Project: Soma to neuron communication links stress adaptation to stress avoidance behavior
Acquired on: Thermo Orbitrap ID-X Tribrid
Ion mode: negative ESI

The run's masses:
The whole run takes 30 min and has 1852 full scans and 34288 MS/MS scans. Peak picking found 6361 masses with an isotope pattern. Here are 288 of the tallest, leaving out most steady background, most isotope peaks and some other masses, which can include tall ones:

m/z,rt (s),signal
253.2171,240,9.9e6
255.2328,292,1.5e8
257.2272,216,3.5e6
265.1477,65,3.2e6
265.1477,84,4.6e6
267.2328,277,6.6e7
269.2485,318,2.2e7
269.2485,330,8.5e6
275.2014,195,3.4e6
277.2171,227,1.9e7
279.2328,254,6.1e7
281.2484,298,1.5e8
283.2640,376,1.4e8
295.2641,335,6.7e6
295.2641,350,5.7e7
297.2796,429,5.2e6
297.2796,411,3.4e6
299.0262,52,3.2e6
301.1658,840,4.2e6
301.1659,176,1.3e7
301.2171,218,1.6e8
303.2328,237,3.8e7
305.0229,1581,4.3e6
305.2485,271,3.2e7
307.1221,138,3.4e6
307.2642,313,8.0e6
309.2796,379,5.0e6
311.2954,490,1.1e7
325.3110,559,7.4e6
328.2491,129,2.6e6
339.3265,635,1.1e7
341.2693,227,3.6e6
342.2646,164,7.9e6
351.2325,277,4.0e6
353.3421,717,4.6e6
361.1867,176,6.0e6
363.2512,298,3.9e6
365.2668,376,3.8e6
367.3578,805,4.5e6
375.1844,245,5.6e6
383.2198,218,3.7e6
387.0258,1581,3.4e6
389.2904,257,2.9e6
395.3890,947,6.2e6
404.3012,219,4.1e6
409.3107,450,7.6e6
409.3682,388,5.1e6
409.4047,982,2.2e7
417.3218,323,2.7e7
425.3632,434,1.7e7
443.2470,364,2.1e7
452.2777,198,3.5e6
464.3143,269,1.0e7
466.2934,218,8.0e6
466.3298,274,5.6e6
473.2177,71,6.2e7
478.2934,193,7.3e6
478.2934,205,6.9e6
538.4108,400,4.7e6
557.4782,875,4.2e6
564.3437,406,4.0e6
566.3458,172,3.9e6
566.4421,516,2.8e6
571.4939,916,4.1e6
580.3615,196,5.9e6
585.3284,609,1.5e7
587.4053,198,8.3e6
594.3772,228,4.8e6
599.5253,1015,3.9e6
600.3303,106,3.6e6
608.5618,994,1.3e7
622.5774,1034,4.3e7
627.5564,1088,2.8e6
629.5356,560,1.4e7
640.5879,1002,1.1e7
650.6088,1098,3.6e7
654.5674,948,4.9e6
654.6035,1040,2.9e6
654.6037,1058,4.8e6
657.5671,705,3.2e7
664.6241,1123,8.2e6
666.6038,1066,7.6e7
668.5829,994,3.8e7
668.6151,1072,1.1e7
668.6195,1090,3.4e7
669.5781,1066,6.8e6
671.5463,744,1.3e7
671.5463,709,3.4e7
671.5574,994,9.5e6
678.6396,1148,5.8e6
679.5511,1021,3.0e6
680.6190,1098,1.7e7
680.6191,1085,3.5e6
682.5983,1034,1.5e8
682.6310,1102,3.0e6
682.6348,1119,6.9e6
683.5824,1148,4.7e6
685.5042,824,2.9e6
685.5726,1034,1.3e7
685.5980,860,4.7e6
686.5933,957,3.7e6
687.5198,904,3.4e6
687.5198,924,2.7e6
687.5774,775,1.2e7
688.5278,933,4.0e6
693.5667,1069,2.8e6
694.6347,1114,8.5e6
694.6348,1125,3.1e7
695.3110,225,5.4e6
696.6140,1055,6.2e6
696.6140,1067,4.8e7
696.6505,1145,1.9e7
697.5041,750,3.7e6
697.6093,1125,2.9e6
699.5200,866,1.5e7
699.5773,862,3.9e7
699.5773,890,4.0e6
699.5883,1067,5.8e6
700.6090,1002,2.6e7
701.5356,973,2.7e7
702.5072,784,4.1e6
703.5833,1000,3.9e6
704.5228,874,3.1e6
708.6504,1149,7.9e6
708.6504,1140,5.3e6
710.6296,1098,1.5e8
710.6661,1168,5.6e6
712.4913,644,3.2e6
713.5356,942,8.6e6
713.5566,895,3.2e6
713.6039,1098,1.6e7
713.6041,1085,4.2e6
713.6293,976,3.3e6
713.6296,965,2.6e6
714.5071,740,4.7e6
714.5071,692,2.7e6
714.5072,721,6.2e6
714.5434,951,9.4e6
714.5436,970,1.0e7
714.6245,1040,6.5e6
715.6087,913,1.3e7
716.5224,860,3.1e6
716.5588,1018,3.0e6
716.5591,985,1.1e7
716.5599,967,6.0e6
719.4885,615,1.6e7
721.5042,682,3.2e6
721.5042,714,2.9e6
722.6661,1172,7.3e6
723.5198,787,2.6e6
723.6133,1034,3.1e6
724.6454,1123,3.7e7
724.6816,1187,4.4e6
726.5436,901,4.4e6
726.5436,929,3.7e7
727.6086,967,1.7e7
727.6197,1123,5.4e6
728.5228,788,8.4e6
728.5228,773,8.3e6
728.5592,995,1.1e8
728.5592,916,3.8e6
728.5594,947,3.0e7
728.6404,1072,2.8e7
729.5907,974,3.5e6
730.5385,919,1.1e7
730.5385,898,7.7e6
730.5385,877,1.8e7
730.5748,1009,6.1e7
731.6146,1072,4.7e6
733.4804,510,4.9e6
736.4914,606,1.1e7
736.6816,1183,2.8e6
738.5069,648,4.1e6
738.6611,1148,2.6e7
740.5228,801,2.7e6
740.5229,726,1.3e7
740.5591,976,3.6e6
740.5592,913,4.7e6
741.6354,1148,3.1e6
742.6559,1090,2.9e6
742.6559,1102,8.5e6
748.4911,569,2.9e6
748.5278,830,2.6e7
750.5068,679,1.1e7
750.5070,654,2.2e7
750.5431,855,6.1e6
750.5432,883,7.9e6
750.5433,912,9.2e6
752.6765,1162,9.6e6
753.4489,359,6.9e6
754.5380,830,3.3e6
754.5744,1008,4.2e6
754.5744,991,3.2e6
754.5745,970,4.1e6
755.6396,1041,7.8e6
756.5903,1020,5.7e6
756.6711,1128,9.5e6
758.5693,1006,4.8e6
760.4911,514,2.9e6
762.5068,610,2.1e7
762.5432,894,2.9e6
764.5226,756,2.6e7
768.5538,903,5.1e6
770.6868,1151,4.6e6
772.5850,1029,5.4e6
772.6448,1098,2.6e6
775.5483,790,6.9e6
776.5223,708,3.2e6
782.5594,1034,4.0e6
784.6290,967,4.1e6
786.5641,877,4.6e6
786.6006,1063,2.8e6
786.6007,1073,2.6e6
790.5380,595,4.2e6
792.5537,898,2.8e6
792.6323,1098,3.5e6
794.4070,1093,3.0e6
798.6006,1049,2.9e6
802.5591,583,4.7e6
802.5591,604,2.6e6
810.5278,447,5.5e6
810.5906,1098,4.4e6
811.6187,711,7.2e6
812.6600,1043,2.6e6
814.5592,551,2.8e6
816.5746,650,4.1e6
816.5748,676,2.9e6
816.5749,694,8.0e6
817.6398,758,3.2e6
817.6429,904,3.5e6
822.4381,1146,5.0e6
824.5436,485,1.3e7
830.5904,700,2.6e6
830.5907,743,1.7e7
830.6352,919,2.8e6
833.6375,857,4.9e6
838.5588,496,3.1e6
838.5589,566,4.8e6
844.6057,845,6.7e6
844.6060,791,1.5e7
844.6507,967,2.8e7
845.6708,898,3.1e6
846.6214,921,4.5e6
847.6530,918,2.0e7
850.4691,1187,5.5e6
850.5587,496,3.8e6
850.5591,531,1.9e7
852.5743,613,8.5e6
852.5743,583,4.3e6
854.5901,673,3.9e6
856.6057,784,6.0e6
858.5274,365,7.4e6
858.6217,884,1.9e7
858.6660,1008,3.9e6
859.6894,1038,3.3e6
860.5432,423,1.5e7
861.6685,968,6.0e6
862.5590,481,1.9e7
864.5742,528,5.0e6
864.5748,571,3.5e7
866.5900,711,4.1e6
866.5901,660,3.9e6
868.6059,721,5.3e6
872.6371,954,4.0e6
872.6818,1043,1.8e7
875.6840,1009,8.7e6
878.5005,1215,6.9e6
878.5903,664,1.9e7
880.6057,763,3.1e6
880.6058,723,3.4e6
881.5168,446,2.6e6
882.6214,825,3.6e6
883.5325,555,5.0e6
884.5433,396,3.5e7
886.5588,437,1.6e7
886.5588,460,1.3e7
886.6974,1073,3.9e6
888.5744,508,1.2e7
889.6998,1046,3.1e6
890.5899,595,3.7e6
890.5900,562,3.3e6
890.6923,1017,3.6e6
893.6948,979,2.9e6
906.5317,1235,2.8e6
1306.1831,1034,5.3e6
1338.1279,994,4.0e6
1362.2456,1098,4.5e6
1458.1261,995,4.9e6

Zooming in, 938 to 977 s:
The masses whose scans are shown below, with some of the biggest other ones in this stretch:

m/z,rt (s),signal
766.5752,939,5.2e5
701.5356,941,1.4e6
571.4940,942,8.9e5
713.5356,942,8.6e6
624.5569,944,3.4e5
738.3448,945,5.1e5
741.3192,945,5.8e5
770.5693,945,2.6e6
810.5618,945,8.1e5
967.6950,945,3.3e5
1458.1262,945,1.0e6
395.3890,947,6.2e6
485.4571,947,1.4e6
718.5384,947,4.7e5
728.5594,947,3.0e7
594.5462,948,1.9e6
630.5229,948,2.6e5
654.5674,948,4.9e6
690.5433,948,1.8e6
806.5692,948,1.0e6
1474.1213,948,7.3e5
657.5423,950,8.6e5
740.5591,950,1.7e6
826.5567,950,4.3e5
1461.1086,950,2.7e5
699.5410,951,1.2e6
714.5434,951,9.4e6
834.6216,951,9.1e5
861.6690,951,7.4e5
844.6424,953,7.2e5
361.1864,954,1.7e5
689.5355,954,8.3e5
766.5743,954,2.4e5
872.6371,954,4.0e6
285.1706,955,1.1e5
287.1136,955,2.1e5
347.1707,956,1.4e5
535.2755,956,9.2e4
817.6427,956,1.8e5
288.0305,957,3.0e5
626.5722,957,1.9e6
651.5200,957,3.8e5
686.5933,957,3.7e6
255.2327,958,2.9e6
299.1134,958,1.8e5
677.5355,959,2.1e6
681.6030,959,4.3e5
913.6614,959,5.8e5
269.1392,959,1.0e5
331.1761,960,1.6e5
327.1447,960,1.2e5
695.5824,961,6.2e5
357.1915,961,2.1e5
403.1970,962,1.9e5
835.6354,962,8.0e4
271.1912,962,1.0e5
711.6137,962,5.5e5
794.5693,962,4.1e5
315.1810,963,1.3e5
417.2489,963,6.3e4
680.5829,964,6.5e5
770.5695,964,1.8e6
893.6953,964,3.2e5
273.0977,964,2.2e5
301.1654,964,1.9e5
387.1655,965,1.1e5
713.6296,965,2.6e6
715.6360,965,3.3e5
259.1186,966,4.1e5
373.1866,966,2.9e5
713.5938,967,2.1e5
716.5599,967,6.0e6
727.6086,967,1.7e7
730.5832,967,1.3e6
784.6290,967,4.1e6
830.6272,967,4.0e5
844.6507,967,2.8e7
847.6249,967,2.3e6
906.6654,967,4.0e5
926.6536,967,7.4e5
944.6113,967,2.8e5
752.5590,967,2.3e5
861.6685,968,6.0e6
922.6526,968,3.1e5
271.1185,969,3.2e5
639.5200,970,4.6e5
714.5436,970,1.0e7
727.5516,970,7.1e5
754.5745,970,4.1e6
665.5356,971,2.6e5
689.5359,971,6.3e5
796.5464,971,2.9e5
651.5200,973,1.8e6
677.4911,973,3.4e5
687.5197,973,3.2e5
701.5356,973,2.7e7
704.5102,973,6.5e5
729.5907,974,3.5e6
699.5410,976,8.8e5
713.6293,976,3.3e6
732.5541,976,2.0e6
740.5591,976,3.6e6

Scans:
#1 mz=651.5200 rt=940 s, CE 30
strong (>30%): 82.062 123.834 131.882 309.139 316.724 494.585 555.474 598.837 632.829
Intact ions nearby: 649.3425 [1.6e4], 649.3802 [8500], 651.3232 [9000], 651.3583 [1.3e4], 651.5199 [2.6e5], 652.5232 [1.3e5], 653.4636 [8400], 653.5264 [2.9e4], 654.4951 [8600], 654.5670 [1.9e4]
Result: Likely inorganic or metal-containing ion. Estimated probability 0.65.

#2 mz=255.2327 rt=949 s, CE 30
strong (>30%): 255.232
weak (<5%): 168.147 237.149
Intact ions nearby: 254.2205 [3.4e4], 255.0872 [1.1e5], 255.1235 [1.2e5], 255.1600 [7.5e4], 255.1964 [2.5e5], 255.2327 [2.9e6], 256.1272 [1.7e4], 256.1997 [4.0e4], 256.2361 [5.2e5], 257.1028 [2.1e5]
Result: Ion formula probably C16H31O2-. A better scan would help confirm this.

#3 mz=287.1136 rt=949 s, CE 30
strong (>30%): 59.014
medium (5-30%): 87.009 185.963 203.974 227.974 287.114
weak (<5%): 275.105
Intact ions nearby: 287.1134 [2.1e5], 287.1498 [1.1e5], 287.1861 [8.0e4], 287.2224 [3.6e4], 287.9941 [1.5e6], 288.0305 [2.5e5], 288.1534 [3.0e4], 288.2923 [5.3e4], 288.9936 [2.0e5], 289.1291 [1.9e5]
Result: Ion formula probably C13H19O7-. Estimated probability 0.56. The spectrum may be mixed.
Peak assignments:
- 287.114 = C13H19O7- precursor
- 87.009 = C3H3O3-
- 59.014 = C2H3O2-

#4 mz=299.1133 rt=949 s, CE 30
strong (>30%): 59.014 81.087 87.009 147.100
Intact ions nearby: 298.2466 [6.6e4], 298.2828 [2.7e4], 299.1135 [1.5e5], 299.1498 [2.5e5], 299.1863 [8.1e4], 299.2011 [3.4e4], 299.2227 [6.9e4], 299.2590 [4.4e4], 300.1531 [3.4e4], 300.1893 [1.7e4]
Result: Ion formula probably C14H19O7-. Estimated probability 0.86. The spectrum may be mixed.
Peak assignments:
- 87.009 = C3H3O3-
- 59.014 = C2H3O2-

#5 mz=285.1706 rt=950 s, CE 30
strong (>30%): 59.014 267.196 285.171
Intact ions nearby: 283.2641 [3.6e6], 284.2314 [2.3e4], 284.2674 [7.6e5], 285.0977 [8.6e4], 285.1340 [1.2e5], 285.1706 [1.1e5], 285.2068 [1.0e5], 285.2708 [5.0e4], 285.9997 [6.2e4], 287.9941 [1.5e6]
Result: Ion formula C15H25O5-; adduct and structure open. A better scan would help confirm this. Estimated probability 0.91. The spectrum may be mixed.
Peak assignments:
- 285.171 = C15H25O5- precursor
- 59.014 = C2H3O2-

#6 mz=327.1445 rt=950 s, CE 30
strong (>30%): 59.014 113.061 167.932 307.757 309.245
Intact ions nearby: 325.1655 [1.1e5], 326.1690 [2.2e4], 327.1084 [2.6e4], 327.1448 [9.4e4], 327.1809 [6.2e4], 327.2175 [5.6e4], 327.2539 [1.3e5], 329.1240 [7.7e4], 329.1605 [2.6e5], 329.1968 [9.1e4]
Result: Ion formula probably C16H23O7-. Estimated probability 0.88. The spectrum may be mixed.
Peak assignments:
- 113.061 = C6H9O2-
- 59.014 = C2H3O2-

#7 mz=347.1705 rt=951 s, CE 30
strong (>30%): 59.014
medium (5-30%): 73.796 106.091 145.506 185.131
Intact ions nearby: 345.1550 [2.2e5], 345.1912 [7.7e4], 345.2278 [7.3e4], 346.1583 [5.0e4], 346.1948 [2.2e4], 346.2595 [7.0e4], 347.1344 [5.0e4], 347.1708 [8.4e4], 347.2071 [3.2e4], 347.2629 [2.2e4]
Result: Ion formula C16H27O8-; adduct and structure open. Estimated probability 0.92. The spectrum may be mixed.
Peak assignments:
- 59.014 = C2H3O2-

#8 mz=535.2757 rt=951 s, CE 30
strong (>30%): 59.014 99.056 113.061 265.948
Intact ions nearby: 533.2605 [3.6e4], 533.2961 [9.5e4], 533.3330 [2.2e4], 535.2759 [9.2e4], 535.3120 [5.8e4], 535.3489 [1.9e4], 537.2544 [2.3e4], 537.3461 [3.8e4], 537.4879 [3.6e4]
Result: Ion formula probably C25H43O12-. Another ion of the same compound would help confirm this. Estimated probability 0.75.
Peak assignments:
- 113.061 = C6H9O2-
- 59.014 = C2H3O2-

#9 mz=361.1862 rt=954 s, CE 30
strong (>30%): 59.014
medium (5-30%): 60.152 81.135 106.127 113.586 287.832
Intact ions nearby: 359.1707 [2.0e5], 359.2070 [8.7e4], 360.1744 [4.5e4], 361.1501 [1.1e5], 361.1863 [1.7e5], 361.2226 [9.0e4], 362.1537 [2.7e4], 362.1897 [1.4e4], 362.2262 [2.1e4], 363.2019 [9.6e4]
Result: Ion formula C17H29O8-; adduct and structure open. Estimated probability 0.92. The spectrum may be mixed.
Peak assignments:
- 59.014 = C2H3O2-

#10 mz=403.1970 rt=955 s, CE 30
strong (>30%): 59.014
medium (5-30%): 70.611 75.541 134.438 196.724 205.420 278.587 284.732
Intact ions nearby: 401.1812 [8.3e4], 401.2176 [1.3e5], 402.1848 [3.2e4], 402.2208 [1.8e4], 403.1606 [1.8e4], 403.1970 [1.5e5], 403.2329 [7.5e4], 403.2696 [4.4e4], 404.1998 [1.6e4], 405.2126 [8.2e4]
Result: Ion formula C19H31O9-; adduct and structure open. A better scan would help confirm this. Some main peaks are unassigned, so the spectrum may be mixed.

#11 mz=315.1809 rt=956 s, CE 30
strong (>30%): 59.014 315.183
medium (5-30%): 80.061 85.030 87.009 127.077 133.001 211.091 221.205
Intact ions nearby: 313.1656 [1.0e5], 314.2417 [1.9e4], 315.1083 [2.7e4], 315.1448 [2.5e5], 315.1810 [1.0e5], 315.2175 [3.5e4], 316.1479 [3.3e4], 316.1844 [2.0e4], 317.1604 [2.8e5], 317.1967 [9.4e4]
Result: Ion formula probably C16H27O6-. Estimated probability 0.80. The spectrum may be mixed.
Peak assignments:
- 315.183 = C16H27O6- precursor
- 127.077 = C7H11O2- (C9H16O4 lost)
- 87.009 = C3H3O3-
- 85.030 = C4H5O2-
- 59.014 = C2H3O2-

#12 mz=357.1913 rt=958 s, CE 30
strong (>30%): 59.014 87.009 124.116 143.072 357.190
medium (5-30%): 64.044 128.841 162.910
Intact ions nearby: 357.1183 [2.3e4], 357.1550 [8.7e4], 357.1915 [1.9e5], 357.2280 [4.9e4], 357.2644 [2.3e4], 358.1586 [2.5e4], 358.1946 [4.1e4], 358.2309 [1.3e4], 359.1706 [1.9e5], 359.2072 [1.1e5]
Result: Ion formula C18H29O7-; adduct and structure open. A better scan would help confirm this. Estimated probability 0.90.
Peak assignments:
- 357.190 = C18H29O7- precursor
- 143.072 = C7H11O3-
- 87.009 = C3H3O3-
- 59.014 = C2H3O2-

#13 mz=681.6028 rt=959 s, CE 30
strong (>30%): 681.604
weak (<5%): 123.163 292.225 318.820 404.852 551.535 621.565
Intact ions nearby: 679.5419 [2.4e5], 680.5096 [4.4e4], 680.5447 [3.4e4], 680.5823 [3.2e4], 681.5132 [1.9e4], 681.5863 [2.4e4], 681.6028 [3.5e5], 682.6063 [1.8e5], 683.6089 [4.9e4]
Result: Likely inorganic or metal-containing ion. Estimated probability 0.65.

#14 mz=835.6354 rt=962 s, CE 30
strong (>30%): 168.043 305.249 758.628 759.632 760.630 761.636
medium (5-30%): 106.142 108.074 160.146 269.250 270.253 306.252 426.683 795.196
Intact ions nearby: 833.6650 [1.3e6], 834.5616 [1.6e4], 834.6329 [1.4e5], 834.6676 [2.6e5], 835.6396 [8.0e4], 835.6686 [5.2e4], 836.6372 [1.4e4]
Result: Precursor loses C2H2O3 to 761.636.

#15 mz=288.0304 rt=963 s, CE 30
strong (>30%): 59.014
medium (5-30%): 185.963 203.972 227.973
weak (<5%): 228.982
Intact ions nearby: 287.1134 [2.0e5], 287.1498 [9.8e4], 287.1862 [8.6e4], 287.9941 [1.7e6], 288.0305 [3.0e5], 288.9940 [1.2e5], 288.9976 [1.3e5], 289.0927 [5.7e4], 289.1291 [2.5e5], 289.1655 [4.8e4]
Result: Tentative formulas, best first: C11H12Cl2N3O2-, score 0.08. The spectrum may be mixed.

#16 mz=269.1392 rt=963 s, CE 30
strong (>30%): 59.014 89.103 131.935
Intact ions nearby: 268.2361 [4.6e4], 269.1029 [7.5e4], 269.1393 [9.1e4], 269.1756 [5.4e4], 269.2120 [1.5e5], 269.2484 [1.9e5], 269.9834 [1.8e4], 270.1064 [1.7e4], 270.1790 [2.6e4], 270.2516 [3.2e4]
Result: Ion formula probably C14H21O5-. A better scan would help confirm this. The spectrum may be mixed.

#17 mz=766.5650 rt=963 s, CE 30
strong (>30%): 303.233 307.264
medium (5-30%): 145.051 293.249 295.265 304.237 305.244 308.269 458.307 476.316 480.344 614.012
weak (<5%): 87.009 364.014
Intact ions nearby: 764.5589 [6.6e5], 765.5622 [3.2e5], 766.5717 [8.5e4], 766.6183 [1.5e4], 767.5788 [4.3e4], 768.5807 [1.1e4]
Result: Ion formula probably C44H79NO7P-.

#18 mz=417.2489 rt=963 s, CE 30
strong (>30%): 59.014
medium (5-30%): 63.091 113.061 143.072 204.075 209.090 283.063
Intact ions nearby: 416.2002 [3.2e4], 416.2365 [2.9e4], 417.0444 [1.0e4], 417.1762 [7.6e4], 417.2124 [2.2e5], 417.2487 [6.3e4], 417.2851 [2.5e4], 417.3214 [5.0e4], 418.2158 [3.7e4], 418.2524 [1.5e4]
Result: Ion formula C21H37O8-; adduct and structure open. Estimated probability 0.98.
Peak assignments:
- 143.072 = C7H11O3-
- 113.061 = C6H9O2-
- 59.014 = C2H3O2-

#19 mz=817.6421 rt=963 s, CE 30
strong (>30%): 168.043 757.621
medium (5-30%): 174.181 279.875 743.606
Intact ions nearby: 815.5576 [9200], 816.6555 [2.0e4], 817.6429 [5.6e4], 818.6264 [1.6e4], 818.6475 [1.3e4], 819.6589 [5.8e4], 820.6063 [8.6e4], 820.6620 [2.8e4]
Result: Lipid: SM 39:1;O2 (C44H89N2O6P, [M+HCOO]-). Sum composition; the individual chains are not resolved.
Peak assignments:
- 757.621 = C43H86N2O6P- (C2H4O2 lost)
- 743.606 = C42H84N2O6P- (C3H6O2 lost)
- 168.043 = C4H11NO4P-

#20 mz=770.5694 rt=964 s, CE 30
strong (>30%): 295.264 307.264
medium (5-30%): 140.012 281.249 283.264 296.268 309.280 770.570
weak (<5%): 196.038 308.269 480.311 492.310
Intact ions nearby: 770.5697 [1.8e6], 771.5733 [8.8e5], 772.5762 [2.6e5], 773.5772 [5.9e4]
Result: Level 3: PE 19:1_19:1 | C43H82NO8P | [M-H]-.
Peak assignments:
- 770.570 = C43H81NO8P- precursor
- 309.280 = C20H37O2-
- 307.264 = C20H35O2-
- 295.264 = C19H35O2-
- 283.264 = C18H35O2-
- 281.249 = C18H33O2-
- 196.038 = C5H11NO5P-
- 140.012 = C2H7NO4P-

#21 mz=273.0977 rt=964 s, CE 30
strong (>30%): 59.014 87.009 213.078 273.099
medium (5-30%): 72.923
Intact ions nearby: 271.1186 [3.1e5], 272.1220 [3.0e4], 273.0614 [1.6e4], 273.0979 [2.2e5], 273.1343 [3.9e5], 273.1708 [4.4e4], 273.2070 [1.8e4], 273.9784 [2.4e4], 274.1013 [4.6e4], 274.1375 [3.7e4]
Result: Ion formula C12H17O7-; adduct and structure open. Estimated probability 0.99.
Peak assignments:
- 273.099 = C12H17O7- precursor
- 213.078 = C10H13O5- (C2H4O2 lost)
- 87.009 = C3H3O3- (C9H14O4 lost)
- 59.014 = C2H3O2-

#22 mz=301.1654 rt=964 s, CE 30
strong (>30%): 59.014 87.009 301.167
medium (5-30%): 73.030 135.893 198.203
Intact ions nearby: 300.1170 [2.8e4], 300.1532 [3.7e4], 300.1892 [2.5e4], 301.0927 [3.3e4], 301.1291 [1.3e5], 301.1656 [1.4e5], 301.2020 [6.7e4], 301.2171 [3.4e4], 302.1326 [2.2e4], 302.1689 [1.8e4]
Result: Ion formula C15H25O6-; adduct and structure open. Estimated probability 0.97.
Peak assignments:
- 301.167 = C15H25O6- precursor
- 87.009 = C3H3O3-
- 73.030 = C3H5O2-
- 59.014 = C2H3O2-

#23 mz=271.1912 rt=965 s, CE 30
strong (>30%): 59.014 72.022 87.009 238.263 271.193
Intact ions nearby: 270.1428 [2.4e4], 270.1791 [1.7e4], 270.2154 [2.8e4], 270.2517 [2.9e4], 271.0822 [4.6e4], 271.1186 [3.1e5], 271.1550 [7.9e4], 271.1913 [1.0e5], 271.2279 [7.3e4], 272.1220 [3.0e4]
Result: Ion formula C15H27O4-; adduct and structure open. Estimated probability 0.93.
Peak assignments:
- 271.193 = C15H27O4- precursor
- 87.009 = C3H3O3- (C12H24O lost)
- 59.014 = C2H3O2-

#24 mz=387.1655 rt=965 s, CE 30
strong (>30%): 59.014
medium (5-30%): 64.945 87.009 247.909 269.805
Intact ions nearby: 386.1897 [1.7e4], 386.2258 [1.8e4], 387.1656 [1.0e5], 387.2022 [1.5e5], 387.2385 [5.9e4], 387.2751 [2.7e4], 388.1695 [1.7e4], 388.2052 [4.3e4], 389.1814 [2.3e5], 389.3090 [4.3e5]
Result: Ion formula C18H27O9-; adduct and structure open. Estimated probability 0.94.
Peak assignments:
- 87.009 = C3H3O3-
- 59.014 = C2H3O2-

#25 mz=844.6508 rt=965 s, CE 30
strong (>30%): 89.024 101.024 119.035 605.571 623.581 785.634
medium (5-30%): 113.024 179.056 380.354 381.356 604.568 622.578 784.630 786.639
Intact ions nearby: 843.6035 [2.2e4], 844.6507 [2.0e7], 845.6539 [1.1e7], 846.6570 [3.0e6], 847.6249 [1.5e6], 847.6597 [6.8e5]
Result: Ion C47H90NO11-, likely [M+CH3COO]- of C45H87NO9; structure open.

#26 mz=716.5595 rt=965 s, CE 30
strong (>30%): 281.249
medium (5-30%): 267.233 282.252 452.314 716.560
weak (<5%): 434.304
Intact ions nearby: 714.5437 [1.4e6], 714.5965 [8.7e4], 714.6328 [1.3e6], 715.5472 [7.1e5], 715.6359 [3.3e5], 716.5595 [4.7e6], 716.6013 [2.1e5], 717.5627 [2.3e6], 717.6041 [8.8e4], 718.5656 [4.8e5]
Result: Ion C40H79NO7P-, likely [M-H]- of C40H80NO7P; structure open. Estimated probability 0.98. Likely class: Glycerophospholipids.
Peak assignments:
- 716.560 = C40H79NO7P- precursor
- 452.314 = C22H47NO6P-
- 434.304 = C22H45NO5P-
- 281.249 = C18H33O2-
- 267.233 = C17H31O2-

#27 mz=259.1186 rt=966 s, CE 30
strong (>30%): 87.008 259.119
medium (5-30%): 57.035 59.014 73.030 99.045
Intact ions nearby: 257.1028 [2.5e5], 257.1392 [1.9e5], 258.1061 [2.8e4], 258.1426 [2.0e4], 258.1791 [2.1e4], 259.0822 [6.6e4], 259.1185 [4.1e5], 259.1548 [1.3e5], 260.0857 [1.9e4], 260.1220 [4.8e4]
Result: Ion formula C12H19O6-; adduct and structure open. Estimated probability 1.00.
Peak assignments:
- 259.119 = C12H19O6- precursor
- 99.045 = C5H7O2- (C7H12O4 lost)
- 87.008 = C3H3O3- (C9H16O3 lost)
- 73.030 = C3H5O2- (C9H14O4 lost)
- 59.014 = C2H3O2-
- 57.035 = C3H5O-

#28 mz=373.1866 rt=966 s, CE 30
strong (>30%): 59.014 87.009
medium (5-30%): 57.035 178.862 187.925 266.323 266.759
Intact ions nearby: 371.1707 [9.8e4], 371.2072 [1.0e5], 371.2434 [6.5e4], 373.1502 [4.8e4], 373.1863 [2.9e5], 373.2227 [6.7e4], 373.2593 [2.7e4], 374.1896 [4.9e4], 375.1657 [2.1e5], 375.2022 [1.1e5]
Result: Ion formula C18H29O8-; adduct and structure open. Estimated probability 0.98.
Peak assignments:
- 87.009 = C3H3O3-
- 59.014 = C2H3O2-
- 57.035 = C3H5O-

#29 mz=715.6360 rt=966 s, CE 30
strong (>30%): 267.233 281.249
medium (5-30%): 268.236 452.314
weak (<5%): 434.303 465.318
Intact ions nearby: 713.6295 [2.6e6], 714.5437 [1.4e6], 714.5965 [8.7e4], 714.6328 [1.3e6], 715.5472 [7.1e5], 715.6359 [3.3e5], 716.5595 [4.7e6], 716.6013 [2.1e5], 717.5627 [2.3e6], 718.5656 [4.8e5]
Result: Tentative formulas, best first: C43H88O5P-, score 0.38; C45H83N2O4-, score 0.13. The spectrum may be mixed.

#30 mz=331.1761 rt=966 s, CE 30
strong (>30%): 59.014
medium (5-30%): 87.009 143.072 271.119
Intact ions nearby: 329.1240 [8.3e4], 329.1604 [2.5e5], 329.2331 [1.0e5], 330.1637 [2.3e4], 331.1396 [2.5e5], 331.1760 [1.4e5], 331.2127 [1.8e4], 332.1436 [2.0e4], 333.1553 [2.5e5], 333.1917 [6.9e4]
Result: Ion formula C16H27O7-; adduct and structure open. Estimated probability 0.98.
Peak assignments:
- 271.119 = C13H19O6- (C3H8O lost)
- 143.072 = C7H11O3- (C9H16O4 lost)
- 87.009 = C3H3O3-
- 59.014 = C2H3O2-

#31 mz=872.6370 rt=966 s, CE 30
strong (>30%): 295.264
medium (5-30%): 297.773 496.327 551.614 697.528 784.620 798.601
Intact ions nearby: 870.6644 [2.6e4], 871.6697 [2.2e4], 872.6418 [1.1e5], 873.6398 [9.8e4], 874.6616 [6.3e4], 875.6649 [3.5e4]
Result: PC 19:1_19:1, C46H88NO8P, [M+CH3COO]-; phosphatidylcholine by its class-specific fragments.
Peak assignments:
- 798.601 = C45H85NO8P- (C3H6O2 lost)
- 784.620 = C45H87NO7P- (C3H4O3 lost)
- 551.614 = C38H79O-
- 496.327 = C27H46NO7-
- 295.264 = C19H35O2-

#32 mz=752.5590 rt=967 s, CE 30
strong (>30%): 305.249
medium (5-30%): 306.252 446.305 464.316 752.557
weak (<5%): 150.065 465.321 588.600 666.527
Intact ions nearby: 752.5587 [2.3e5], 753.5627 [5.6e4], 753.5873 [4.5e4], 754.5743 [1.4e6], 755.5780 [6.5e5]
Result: Ion C43H79NO7P-, likely [M-H]- of C43H80NO7P; structure open. Estimated probability 0.97.
Peak assignments:
- 752.557 = C43H79NO7P- precursor
- 446.305 = C23H45NO5P-
- 305.249 = C20H33O2-

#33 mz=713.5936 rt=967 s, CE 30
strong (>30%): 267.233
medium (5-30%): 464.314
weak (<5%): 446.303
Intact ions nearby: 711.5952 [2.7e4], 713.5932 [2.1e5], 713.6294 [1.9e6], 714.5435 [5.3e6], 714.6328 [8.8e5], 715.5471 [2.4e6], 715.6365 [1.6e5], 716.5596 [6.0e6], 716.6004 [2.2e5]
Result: Tentative formulas, best first: C42H81O8-, score 0.64. The spectrum may be mixed.

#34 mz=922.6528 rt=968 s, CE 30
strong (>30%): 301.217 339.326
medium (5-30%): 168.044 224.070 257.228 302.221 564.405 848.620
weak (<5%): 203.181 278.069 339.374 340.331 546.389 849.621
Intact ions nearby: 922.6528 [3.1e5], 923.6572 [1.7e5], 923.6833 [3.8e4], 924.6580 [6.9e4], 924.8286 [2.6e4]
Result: Level 3: PC 20:5_22:0 | C50H90NO8P | [M+CH3COO]-.
Peak assignments:
- 339.326 = C22H43O2-
- 301.217 = C20H29O2-
- 257.228 = C19H29-
- 168.044 = C4H11NO4P-

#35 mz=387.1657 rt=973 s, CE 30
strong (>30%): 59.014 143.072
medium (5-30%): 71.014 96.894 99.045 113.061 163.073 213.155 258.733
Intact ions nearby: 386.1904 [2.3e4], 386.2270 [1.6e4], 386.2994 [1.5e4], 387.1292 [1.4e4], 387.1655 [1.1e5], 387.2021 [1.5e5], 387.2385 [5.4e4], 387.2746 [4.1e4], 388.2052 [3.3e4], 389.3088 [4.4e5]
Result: Ion formula C18H27O9-; adduct and structure open. A better scan would help confirm this. Estimated probability 0.91. The spectrum may be mixed.
Peak assignments:
- 143.072 = C7H11O3-
- 113.061 = C6H9O2-
- 99.045 = C5H7O2-
- 71.014 = C3H3O2-
- 59.014 = C2H3O2-

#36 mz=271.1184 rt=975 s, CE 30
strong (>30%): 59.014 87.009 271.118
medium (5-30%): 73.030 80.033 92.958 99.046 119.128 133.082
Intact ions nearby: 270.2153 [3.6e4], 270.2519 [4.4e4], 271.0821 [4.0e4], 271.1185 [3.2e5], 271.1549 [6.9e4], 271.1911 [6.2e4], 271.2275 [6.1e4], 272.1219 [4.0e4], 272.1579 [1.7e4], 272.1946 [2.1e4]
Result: Ion formula probably C13H19O6-. Estimated probability 0.60.
Chance of each structure for C13H20O6 [M-H]-:
- CC(=O)OC1CC(C)(C)C2(O)C(=O)C(O)OC2(C)C1: 0.11
- other: 0.89
Peak assignments:
- 271.118 = C13H19O6- precursor
- 87.009 = C3H3O3- (C10H16O3 lost)
- 73.030 = C3H5O2- (C10H14O4 lost)
- 59.014 = C2H3O2-

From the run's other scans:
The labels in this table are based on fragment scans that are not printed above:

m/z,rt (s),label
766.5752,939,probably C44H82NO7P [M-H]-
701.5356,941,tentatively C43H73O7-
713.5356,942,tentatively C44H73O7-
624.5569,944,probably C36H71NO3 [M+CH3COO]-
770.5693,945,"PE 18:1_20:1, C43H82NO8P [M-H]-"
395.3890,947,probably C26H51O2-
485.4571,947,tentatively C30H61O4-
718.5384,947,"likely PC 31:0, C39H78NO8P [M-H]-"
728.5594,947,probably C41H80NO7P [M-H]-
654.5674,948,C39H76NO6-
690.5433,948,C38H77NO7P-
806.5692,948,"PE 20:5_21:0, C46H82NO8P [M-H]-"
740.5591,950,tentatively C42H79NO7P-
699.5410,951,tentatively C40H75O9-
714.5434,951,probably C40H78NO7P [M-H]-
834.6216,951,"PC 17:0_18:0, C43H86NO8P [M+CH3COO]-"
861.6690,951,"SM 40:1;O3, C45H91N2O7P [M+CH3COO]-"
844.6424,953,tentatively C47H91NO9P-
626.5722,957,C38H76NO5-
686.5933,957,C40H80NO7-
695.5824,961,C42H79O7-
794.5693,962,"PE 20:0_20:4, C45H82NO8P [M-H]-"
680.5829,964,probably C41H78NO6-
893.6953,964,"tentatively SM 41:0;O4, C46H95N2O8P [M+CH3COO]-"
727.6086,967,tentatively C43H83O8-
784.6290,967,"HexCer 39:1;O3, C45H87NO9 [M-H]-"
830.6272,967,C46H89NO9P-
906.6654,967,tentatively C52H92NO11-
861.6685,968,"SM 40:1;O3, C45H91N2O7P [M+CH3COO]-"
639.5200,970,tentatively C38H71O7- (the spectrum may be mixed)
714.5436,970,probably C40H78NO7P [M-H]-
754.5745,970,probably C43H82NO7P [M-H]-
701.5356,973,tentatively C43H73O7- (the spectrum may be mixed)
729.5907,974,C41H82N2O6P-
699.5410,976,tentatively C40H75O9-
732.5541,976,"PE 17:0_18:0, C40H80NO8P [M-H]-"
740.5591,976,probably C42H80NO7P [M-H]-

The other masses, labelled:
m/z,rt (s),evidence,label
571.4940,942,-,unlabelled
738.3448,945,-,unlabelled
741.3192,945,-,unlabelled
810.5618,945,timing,probably [M-H+CH3COONa]- of the molecule that gives 728.5594 (C41H80NO7P)
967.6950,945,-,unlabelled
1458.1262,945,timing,probably [2M-H]- of the molecule that gives 728.5594 (C41H80NO7P)
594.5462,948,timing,probably [M-H]- of the molecule that gives 654.5674 (C37H73NO4)
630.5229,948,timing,probably [M+Cl]- of the molecule that gives 654.5674 (C37H73NO4)
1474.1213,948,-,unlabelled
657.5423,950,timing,probably [M+NO3]- of the molecule that gives 654.5674 (C37H73NO4)
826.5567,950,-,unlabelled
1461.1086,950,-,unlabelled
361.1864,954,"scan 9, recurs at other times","C17H29O8- (the spectrum may be mixed) (perhaps background, or a peak's tail)"
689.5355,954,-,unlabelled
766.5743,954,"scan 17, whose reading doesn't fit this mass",unlabelled
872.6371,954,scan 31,"PC 19:1_19:1, C46H88NO8P [M+CH3COO]-"
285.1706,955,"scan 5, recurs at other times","probably C15H25O5- (the spectrum may be mixed) (perhaps background, or a peak's tail)"
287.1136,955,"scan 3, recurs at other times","tentatively C13H19O7- (the spectrum may be mixed) (perhaps background, or a peak's tail)"
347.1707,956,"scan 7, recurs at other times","C16H27O8- (the spectrum may be mixed) (perhaps background, or a peak's tail)"
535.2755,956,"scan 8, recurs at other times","tentatively C25H43O12- (perhaps background, or a peak's tail)"
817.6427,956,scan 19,"SM 39:1;O2, C44H89N2O6P [M+HCOO]-"
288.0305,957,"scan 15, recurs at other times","unlabelled (perhaps background, or a peak's tail)"
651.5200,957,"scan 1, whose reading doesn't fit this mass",unlabelled
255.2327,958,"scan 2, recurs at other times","tentatively C16H31O2- (perhaps background, or a peak's tail)"
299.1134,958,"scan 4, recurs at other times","tentatively C14H19O7- (the spectrum may be mixed) (perhaps background, or a peak's tail)"
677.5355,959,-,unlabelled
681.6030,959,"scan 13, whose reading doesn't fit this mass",unlabelled
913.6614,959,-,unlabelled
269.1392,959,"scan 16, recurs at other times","tentatively C14H21O5- (the spectrum may be mixed) (perhaps background, or a peak's tail)"
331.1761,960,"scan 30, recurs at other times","C16H27O7- (perhaps background, or a peak's tail)"
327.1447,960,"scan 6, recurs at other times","tentatively C16H23O7- (the spectrum may be mixed) (perhaps background, or a peak's tail)"
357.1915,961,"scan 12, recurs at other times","probably C18H29O7- (perhaps background, or a peak's tail)"
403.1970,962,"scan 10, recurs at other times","probably C19H31O9- (the spectrum may be mixed) (perhaps background, or a peak's tail)"
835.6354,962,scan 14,unlabelled
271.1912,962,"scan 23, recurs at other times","C15H27O4- (perhaps background, or a peak's tail)"
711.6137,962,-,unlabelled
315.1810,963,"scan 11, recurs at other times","tentatively C16H27O6- (the spectrum may be mixed) (perhaps background, or a peak's tail)"
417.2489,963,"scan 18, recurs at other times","C21H37O8- (perhaps background, or a peak's tail)"
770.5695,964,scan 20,"PE 19:1_19:1, C43H82NO8P [M-H]-"
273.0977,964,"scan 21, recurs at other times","C12H17O7- (perhaps background, or a peak's tail)"
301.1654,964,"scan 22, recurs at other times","C15H25O6- (perhaps background, or a peak's tail)"
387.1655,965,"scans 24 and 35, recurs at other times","C18H27O9- (perhaps background, or a peak's tail)"
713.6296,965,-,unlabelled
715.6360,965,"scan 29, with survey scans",probably an isotope peak of 713.6296
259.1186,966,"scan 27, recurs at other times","C12H19O6- (perhaps background, or a peak's tail)"
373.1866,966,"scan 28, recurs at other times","C18H29O8- (perhaps background, or a peak's tail)"
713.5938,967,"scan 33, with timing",probably [M+HCOO]- of the molecule that gives 727.6086 (tentatively C41H80O6)
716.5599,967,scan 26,probably C40H80NO7P [M-H]-
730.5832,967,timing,probably [M+NO3]- of the molecule that gives 727.6086 (tentatively C41H80O6)
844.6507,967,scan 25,probably C45H87NO9 [M+CH3COO]-
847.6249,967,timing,probably [M+NO3]- of the molecule that gives 784.6290 (HexCer 39:1;O3)
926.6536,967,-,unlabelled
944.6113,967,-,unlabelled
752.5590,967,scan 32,probably C43H80NO7P [M-H]-
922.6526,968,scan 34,"PC 20:5_22:0, C50H90NO8P [M+CH3COO]-"
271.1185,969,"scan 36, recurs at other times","tentatively C13H19O6- (perhaps background, or a peak's tail)"
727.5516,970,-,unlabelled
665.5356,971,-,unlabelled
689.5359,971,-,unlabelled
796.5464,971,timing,probably [M-H+CH3COONa]- of the molecule that gives 714.5436 (C40H78NO7P)
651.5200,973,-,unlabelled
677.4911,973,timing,probably [M+Cl]- of the molecule that gives 701.5356 (tentatively C41H70O5)
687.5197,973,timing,probably [M+HCOO]- of the molecule that gives 701.5356 (tentatively C41H70O5)
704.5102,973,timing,probably [M+NO3]- of the molecule that gives 701.5356 (tentatively C41H70O5)
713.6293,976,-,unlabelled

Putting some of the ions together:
- At 947 s, 3 masses probably come from one molecule, C41H80NO7P: 728.5594 [M-H]-, 810.5618 [M-H+CH3COONa]- and 1458.1262 [2M-H]-.
- At 948 s, 4 masses probably come from one molecule, C37H73NO4: 654.5674 [M+CH3COO]-, 594.5462 [M-H]-, 630.5229 [M+Cl]- and 657.5423 [M+NO3]-.
- At 967 s, 2 masses probably come from one molecule, HexCer 39:1;O3 (C45H87NO9): 784.6290 [M-H]- and 847.6249 [M+NO3]-.
- At 967 s, 3 masses probably come from one molecule, C41H80O6: 727.6086 [M+CH3COO]-, 713.5938 [M+HCOO]- and 730.5832 [M+NO3]-.
- At 970 s, 2 masses probably come from one molecule, C40H78NO7P: 714.5436 [M-H]- and 796.5464 [M-H+CH3COONa]-.
- At 973 s, 4 masses probably come from one molecule, C41H70O5: 701.5356 [M+CH3COO]-, 687.5197 [M+HCOO]-, 677.4911 [M+Cl]- and 704.5102 [M+NO3]-.